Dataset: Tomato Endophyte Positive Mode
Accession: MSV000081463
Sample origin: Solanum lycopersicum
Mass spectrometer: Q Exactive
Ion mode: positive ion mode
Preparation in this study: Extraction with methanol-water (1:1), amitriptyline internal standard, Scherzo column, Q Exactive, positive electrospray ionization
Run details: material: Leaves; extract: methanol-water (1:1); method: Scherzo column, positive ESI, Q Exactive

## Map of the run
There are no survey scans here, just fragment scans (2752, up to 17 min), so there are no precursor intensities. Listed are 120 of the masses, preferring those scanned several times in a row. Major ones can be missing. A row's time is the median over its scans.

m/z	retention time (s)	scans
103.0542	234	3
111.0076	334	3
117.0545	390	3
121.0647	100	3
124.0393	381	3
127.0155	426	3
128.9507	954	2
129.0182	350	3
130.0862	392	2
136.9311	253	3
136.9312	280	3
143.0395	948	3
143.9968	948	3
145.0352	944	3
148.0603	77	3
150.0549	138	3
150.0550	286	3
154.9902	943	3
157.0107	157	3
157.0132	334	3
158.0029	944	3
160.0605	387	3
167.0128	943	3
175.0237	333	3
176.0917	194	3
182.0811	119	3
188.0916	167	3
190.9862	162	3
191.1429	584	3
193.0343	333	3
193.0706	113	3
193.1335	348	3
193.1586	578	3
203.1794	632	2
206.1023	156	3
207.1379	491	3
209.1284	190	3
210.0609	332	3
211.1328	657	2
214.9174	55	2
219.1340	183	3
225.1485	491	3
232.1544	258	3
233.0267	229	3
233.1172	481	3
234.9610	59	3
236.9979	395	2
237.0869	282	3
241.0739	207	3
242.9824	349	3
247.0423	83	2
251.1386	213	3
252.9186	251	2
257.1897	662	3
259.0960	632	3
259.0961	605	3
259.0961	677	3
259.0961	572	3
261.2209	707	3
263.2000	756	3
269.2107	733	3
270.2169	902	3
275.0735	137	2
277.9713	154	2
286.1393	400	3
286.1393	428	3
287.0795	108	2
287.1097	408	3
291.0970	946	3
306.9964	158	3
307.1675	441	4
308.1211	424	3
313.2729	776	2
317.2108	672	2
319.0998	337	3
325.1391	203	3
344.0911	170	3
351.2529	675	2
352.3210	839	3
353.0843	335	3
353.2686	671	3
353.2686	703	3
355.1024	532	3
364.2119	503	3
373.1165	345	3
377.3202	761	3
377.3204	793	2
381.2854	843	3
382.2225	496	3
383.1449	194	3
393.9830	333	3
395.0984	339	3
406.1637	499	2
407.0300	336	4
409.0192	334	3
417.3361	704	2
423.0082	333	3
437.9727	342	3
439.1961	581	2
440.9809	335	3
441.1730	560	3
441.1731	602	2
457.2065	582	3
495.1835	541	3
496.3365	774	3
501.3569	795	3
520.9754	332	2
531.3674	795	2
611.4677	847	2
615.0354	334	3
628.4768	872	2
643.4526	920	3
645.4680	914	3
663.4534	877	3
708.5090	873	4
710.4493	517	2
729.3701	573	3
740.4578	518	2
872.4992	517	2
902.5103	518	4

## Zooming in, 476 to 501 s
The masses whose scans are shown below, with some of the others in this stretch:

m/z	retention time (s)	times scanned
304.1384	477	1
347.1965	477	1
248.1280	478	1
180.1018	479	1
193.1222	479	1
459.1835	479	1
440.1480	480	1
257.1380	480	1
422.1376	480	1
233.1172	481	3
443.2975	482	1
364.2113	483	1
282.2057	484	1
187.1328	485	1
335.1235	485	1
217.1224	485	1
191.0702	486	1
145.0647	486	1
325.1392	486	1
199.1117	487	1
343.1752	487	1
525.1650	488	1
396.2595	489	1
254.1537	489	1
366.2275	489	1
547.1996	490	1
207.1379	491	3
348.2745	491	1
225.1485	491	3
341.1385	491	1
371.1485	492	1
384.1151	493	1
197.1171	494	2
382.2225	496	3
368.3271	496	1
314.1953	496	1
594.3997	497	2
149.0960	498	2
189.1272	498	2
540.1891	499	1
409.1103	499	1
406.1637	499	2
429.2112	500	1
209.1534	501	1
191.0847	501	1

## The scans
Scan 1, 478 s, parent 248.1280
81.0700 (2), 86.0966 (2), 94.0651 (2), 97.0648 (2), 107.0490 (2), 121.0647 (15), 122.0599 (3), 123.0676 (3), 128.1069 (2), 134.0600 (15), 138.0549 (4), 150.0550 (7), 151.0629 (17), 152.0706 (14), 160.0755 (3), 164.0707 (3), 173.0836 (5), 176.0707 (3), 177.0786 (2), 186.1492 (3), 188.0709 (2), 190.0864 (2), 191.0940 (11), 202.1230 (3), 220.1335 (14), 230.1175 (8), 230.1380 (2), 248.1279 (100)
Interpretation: The ion is C14H18NO3+.
Annotated peaks:
248.1279 C14H18NO3+ (precursor)
230.1175 C14H16NO2+
220.1335 C13H18NO2+
202.1230 C13H16NO+
191.0940 C11H13NO2+•
190.0864 C11H12NO2+
188.0709 C11H10NO2+
177.0786 C10H11NO2+•
176.0707 C10H10NO2+
173.0836 C11H11NO+•
164.0707 C9H10NO2+
160.0755 C10H10NO+
152.0706 C8H10NO2+
151.0629 C8H9NO2+•
150.0550 C8H8NO2+
138.0549 C7H8NO2+
134.0600 C8H8NO+
128.1069 C7H14NO+
122.0599 C7H8NO+
121.0647 C8H9O+
107.0490 C7H7O+
97.0648 C6H9O+
94.0651 C6H8N+
86.0966 C5H12N+
81.0700 C6H9+

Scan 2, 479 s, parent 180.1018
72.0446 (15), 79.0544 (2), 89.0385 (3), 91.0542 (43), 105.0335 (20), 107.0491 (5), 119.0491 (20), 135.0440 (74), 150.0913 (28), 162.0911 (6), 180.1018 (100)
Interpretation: Ion C10H14NO2+, likely [M+H]+ of C10H13NO2; structure open. Class: Benzene and substituted derivatives.
Annotated peaks:
180.1018 C10H14NO2+ (precursor)
162.0911 C10H12NO+
150.0913 C9H12NO+
135.0440 C8H7O2+
119.0491 C8H7O+
107.0491 C7H7O+
105.0335 C7H5O+
91.0542 C7H7+
89.0385 C7H5+
72.0446 C3H6NO+

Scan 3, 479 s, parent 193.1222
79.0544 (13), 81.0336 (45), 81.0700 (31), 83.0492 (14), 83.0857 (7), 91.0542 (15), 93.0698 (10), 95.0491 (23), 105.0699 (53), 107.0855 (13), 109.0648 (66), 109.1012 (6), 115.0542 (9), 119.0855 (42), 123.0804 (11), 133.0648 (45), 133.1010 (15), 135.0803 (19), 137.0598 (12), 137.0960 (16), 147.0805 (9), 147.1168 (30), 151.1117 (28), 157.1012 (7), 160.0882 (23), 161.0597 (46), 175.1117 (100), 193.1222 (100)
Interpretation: The ion is C12H17O2+.
Chance of each structure:
Jasmonic acid, CCC=CCC1C(=O)CCC1CC(=O)O as [M+H-H2O]+ (0.07)
CC(O)C=CC1(O)C=CC(=O)CC1(C)C as [M+H-H2O]+ (0.04)
4a,5-dimethyl-4,5,6,7-tetrahydronaphthalene-1,3-dione, CC1CCC=C2C(=O)CC(=O)CC21C as [M+H]+ (0.03)
something else (0.86)
Annotated peaks:
193.1222 C12H17O2+ (precursor)
175.1117 C12H15O+
160.0882 C11H12O+•
157.1012 C12H13+
151.1117 C10H15O+
147.1168 C11H15+
147.0805 C10H11O+
137.0960 C9H13O+
137.0598 C8H9O2+
135.0803 C9H11O+
133.1010 C10H13+
133.0648 C9H9O+
123.0804 C8H11O+
119.0855 C9H11+
115.0542 C9H7+
109.1012 C8H13+
109.0648 C7H9O+
107.0855 C8H11+
105.0699 C8H9+
95.0491 C6H7O+
93.0698 C7H9+
91.0542 C7H7+
83.0857 C6H11+
83.0492 C5H7O+
81.0700 C6H9+
81.0336 C5H5O+
79.0544 C6H7+

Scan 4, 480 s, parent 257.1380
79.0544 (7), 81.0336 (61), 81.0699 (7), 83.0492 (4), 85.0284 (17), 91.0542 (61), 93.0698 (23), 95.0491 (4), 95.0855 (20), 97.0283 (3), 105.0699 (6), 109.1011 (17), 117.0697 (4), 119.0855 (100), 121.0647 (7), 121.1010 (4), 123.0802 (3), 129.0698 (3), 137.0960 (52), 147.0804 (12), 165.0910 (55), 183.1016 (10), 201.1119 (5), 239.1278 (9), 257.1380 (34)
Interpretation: The ion is C13H21O5+.
Annotated peaks:
257.1380 C13H21O5+ (precursor)
239.1278 C13H19O4+
201.1119 C10H17O4+
183.1016 C10H15O3+
165.0910 C10H13O2+
147.0804 C10H11O+
137.0960 C9H13O+
121.0647 C8H9O+
119.0855 C9H11+
117.0697 C9H9+
109.1011 C8H13+
105.0699 C8H9+
95.0855 C7H11+
93.0698 C7H9+
91.0542 C7H7+
85.0284 C4H5O2+
81.0699 C6H9+
81.0336 C5H5O+
79.0544 C6H7+

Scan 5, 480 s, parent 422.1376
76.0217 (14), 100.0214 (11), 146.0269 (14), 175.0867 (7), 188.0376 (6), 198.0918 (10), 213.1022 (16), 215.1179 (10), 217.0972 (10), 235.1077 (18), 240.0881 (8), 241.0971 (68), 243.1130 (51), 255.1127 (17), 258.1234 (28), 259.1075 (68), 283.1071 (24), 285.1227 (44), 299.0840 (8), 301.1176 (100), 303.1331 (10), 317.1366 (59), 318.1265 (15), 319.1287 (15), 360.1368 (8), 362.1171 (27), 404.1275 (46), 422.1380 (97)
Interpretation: The ion is C19H24N3O6S+.
Annotated peaks:
422.1380 C19H24N3O6S+ (precursor)
404.1275 C19H22N3O5S+
362.1171 C17H20N3O4S+
360.1368 C18H22N3O3S+
319.1287 C16H19N2O5+
318.1265 C16H20N3O2S+
317.1366 C16H19N3O4+•
303.1331 C16H19N2O4+
301.1176 C16H17N2O4+
299.0840 C16H15N2O2S+
285.1227 C16H17N2O3+
283.1071 C16H15N2O3+
259.1075 C14H15N2O3+
258.1234 C14H16N3O2+
255.1127 C15H15N2O2+
243.1130 C14H15N2O2+
241.0971 C14H13N2O2+
235.1077 C12H15N2O3+
217.0972 C12H13N2O2+
215.1179 C13H15N2O+
213.1022 C13H13N2O+
198.0918 C13H12NO+
188.0376 C7H10NO3S+
175.0867 C10H11N2O+
146.0269 C5H8NO2S+
100.0214 C4H6NS+
76.0217 C2H6NS+

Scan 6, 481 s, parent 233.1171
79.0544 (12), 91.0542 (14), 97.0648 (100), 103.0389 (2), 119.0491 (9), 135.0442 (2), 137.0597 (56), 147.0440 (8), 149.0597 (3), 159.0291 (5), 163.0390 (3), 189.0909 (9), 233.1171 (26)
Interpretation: The ion is C14H17O3+.
Annotated peaks:
233.1171 C14H17O3+ (precursor)
189.0909 C12H13O2+
147.0440 C9H7O2+
137.0597 C8H9O2+
119.0491 C8H7O+
97.0648 C6H9O+
91.0542 C7H7+
79.0544 C6H7+

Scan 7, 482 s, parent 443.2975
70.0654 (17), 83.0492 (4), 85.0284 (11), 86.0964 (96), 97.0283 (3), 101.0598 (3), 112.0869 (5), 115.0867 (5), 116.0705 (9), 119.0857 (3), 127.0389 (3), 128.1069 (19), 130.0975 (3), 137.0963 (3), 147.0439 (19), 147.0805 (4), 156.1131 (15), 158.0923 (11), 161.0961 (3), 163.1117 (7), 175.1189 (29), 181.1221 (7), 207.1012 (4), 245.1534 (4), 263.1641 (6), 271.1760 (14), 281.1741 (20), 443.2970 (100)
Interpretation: Ion C20H39N6O5+, likely [M+H]+ of C20H38N6O5; structure open.
Chance of each structure for C20H38N6O5 [M+H]+:
Leupeptin acid, CC(=O)NC(CC(C)C)C(=O)NC(CC(C)C)C(=O)NC(CCCN=C(N)N)C(=O)O (0.10)
something else (0.90)
Annotated peaks:
443.2970 C20H39N6O5+ (precursor)
281.1741 C16H25O4+
271.1760 C12H23N4O3+
263.1641 C16H23O3+
181.1221 C11H17O2+
175.1189 C6H15N4O2+
163.1117 C11H15O+
158.0923 C6H12N3O2+
156.1131 C7H14N3O+
147.0439 C9H7O2+
128.1069 C7H14NO+
116.0705 C5H10NO2+
115.0867 C5H11N2O+
112.0869 C5H10N3+
86.0964 C5H12N+
85.0284 C4H5O2+
70.0654 C4H8N+

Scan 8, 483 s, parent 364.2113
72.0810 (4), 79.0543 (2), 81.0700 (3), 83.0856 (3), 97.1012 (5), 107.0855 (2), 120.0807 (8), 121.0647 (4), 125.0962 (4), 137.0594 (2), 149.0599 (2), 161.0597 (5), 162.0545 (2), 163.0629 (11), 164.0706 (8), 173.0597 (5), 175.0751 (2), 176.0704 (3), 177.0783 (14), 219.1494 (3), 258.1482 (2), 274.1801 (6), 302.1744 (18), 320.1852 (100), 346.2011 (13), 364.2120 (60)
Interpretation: Best ion formula, uncertain: C20H30NO5+.
Annotated peaks:
364.2120 C20H30NO5+ (precursor)
346.2011 C20H28NO4+
320.1852 C18H26NO4+
302.1744 C18H24NO3+
274.1801 C17H24NO2+
177.0783 C10H11NO2+•
173.0597 C11H9O2+
164.0706 C9H10NO2+
163.0629 C9H9NO2+•
161.0597 C10H9O2+
125.0962 C8H13O+
120.0807 C8H10N+
97.1012 C7H13+

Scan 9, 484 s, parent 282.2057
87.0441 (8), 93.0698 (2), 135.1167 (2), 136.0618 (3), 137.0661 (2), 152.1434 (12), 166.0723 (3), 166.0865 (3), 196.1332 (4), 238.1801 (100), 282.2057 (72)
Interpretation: Best ion formula, uncertain: C16H28NO3+.
Annotated peaks:
282.2057 C16H28NO3+ (precursor)
238.1801 C14H24NO2+
152.1434 C10H18N+
87.0441 C4H7O2+

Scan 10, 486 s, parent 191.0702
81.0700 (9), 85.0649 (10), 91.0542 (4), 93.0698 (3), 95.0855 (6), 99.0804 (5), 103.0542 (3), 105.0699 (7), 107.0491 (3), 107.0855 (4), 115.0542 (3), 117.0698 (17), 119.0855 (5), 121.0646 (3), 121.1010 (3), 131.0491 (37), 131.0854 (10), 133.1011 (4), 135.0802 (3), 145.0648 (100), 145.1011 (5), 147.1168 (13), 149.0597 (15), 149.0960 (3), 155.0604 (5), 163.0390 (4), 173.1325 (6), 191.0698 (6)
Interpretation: The ion is C11H11O3+.
Annotated peaks:
191.0698 C11H11O3+ (precursor)
163.0390 C9H7O3+
149.0597 C9H9O2+
145.0648 C10H9O+
131.0491 C9H7O+
119.0855 C9H11+
117.0698 C9H9+
105.0699 C8H9+
91.0542 C7H7+

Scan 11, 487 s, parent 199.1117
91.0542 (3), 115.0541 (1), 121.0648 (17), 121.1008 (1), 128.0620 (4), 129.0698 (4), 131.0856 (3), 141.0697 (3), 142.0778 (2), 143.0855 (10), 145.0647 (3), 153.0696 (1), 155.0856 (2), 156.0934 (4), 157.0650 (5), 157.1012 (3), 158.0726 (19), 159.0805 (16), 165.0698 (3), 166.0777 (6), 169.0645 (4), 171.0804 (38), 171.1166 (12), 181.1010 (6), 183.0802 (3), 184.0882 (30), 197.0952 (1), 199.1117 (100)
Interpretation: The ion is C14H15O+.
Annotated peaks:
199.1117 C14H15O+ (precursor)
184.0882 C13H12O+•
183.0802 C13H11O+
181.1010 C14H13+
171.1166 C13H15+
171.0804 C12H11O+
169.0645 C12H9O+
166.0777 C13H10+•
165.0698 C13H9+
159.0805 C11H11O+
158.0726 C11H10O+•
157.1012 C12H13+
157.0650 C11H9O+
156.0934 C12H12+•
155.0856 C12H11+
145.0647 C10H9O+
143.0855 C11H11+
141.0697 C11H9+
131.0856 C10H11+
129.0698 C10H9+
121.0648 C8H9O+
91.0542 C7H7+

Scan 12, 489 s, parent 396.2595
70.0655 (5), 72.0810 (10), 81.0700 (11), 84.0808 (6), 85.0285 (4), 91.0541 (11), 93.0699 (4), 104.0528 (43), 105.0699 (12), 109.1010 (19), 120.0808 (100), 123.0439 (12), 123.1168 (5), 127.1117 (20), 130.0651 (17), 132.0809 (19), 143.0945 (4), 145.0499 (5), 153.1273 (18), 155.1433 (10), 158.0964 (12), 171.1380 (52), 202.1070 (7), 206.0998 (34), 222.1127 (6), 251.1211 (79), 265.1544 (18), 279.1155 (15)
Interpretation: Small ions: 171.1380 C10H19O2+, 158.0964 C11H12N+, 155.1433 C10H19O+, 153.1273 C10H17O+, 132.0809 C9H10N+, 130.0651 C9H8N+, 127.1117 C8H15O+, 123.1168 C9H15+, 123.0439 C7H7O2+, 120.0808 C8H10N+, 109.1010 C8H13+, 105.0699 C8H9+, 91.0541 C7H7+, 84.0808 C5H10N+, 81.0700 C6H9+, 72.0810 C4H10N+, 70.0655 C4H8N+.

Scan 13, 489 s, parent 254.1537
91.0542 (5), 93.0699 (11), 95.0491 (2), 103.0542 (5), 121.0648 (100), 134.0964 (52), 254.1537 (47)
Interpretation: The ion is C17H20NO+.
Annotated peaks:
254.1537 C17H20NO+ (precursor)
134.0964 C9H12N+
121.0648 C8H9O+
103.0542 C8H7+
93.0699 C7H9+
91.0542 C7H7+

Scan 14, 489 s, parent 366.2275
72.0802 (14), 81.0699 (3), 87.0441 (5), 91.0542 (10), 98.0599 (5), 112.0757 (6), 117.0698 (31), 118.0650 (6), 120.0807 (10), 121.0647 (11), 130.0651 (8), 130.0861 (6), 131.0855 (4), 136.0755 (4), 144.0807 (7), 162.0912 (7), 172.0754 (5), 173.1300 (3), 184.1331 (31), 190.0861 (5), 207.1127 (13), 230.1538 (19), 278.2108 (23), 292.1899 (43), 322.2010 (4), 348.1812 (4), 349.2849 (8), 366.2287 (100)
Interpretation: Best ion formula, uncertain: C20H32NO5+.
Annotated peaks:
366.2287 C20H32NO5+ (precursor)
322.2010 C18H28NO4+
292.1899 C17H26NO3+
278.2108 C17H28NO2+
230.1538 C15H20NO+
190.0861 C11H12NO2+
184.1331 C10H18NO2+
172.0754 C11H10NO+
162.0912 C10H12NO+
144.0807 C10H10N+
136.0755 C8H10NO+
131.0855 C10H11+
130.0861 C6H12NO2+
130.0651 C9H8N+
121.0647 C8H9O+
120.0807 C8H10N+
118.0650 C8H8N+
117.0698 C9H9+
112.0757 C6H10NO+
98.0599 C5H8NO+
91.0542 C7H7+
87.0441 C4H7O2+
81.0699 C6H9+
72.0802 C4H10N+

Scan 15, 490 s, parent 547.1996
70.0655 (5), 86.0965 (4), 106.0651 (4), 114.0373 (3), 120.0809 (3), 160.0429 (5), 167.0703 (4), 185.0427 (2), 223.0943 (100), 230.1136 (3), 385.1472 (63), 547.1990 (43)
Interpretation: Ion C22H36NaO14+, likely [M+Na]+ of C22H36O14; structure open.
Annotated peaks:
547.1990 C22H36NaO14+ (precursor)
385.1472 C16H26NaO9+
223.0943 C10H16NaO4+

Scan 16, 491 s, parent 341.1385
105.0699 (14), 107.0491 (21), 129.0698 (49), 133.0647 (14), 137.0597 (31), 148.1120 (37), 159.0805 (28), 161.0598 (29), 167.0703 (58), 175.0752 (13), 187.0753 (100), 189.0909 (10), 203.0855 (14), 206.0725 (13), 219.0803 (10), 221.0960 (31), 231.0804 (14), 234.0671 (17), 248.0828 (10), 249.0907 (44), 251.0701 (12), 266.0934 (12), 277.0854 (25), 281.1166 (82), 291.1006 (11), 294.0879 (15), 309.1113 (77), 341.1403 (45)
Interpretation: The ion is C20H21O5+.
Annotated peaks:
341.1403 C20H21O5+ (precursor)
309.1113 C19H17O4+
294.0879 C18H14O4+•
291.1006 C19H15O3+
281.1166 C18H17O3+
277.0854 C18H13O3+
266.0934 C17H14O3+•
251.0701 C16H11O3+
249.0907 C17H13O2+
234.0671 C16H10O2+•
231.0804 C17H11O+
221.0960 C16H13O+
219.0803 C16H11O+
206.0725 C15H10O+•
203.0855 C16H11+
189.0909 C12H13O2+
187.0753 C12H11O2+
175.0752 C11H11O2+
167.0703 C9H11O3+
161.0598 C10H9O2+
159.0805 C11H11O+
137.0597 C8H9O2+
133.0647 C9H9O+
129.0698 C10H9+
107.0491 C7H7O+
105.0699 C8H9+

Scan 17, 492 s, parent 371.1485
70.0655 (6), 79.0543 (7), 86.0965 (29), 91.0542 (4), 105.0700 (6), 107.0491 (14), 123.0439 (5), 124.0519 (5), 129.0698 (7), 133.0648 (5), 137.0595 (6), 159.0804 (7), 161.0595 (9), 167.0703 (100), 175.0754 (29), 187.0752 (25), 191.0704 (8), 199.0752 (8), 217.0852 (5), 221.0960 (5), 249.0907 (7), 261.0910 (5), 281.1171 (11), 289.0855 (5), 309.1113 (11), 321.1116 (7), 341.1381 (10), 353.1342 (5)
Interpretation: Formula only (level 4): ion C21H23O6+; adduct uncertain.
Annotated peaks:
341.1381 C20H21O5+
321.1116 C20H17O4+
309.1113 C19H17O4+
289.0855 C19H13O3+
281.1171 C18H17O3+
261.0910 C18H13O2+
249.0907 C17H13O2+
221.0960 C16H13O+
217.0852 C13H13O3+
199.0752 C13H11O2+
191.0704 C11H11O3+
187.0752 C12H11O2+
175.0754 C11H11O2+
167.0703 C9H11O3+
161.0595 C10H9O2+
159.0804 C11H11O+
137.0595 C8H9O2+
133.0648 C9H9O+
129.0698 C10H9+
123.0439 C7H7O2+
107.0491 C7H7O+
105.0700 C8H9+
91.0542 C7H7+
79.0543 C6H7+

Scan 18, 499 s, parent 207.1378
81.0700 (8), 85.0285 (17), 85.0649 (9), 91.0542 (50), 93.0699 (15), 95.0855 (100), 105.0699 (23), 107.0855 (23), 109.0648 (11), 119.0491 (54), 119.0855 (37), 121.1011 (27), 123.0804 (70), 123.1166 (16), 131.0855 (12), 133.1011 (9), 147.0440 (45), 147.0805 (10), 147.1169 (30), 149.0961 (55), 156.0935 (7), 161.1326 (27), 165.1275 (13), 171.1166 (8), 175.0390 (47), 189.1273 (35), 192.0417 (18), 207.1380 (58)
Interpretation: The ion is C13H19O2+.
Annotated peaks:
207.1380 C13H19O2+ (precursor)
189.1273 C13H17O+
171.1166 C13H15+
165.1275 C11H17O+
161.1326 C12H17+
149.0961 C10H13O+
147.1169 C11H15+
147.0805 C10H11O+
133.1011 C10H13+
131.0855 C10H11+
123.1166 C9H15+
123.0804 C8H11O+
121.1011 C9H13+
119.0855 C9H11+
119.0491 C8H7O+
109.0648 C7H9O+
107.0855 C8H11+
105.0699 C8H9+
95.0855 C7H11+
93.0699 C7H9+
91.0542 C7H7+
85.0649 C5H9O+
85.0285 C4H5O2+
81.0700 C6H9+

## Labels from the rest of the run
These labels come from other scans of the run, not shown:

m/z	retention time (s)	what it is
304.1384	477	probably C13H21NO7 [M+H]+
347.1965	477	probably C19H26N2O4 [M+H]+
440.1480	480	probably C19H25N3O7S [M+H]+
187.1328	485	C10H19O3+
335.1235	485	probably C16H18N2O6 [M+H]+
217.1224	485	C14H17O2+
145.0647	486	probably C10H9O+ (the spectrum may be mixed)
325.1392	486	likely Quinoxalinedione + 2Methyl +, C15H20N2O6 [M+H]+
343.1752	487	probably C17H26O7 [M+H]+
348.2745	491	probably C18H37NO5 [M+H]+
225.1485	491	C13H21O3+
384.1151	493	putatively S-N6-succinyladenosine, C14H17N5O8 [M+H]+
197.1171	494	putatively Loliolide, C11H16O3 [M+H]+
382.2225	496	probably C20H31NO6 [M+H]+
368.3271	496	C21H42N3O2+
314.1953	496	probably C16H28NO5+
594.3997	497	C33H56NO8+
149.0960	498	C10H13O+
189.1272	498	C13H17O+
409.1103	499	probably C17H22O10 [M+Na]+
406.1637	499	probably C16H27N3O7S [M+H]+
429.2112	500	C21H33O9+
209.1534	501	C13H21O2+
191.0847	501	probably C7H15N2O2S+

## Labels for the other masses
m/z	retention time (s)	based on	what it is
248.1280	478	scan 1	C14H18NO3+
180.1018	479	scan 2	probably C10H13NO2 [M+H]+
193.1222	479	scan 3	C12H17O2+
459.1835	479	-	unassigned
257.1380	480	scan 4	C13H21O5+
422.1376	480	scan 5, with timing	probably [M+H-H2O]+ of the molecule that gives 440.1480 (C19H25N3O7S)
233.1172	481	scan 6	C14H17O3+
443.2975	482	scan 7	probably C20H38N6O5 [M+H]+
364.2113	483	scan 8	tentatively C20H30NO5+
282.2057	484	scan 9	tentatively C16H28NO3+
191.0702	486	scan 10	C11H11O3+
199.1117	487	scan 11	C14H15O+
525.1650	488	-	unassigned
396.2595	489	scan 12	unassigned
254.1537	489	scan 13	C17H20NO+
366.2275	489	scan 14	tentatively C20H32NO5+
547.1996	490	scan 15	probably C22H36O14 [M+Na]+
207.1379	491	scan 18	C13H19O2+
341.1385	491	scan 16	C20H21O5+
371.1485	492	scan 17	C21H23O6+
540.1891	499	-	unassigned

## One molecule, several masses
- At 480 s, 2 masses probably come from one molecule, C19H25N3O7S: 440.1480 [M+H]+ and 422.1376 [M+H-H2O]+.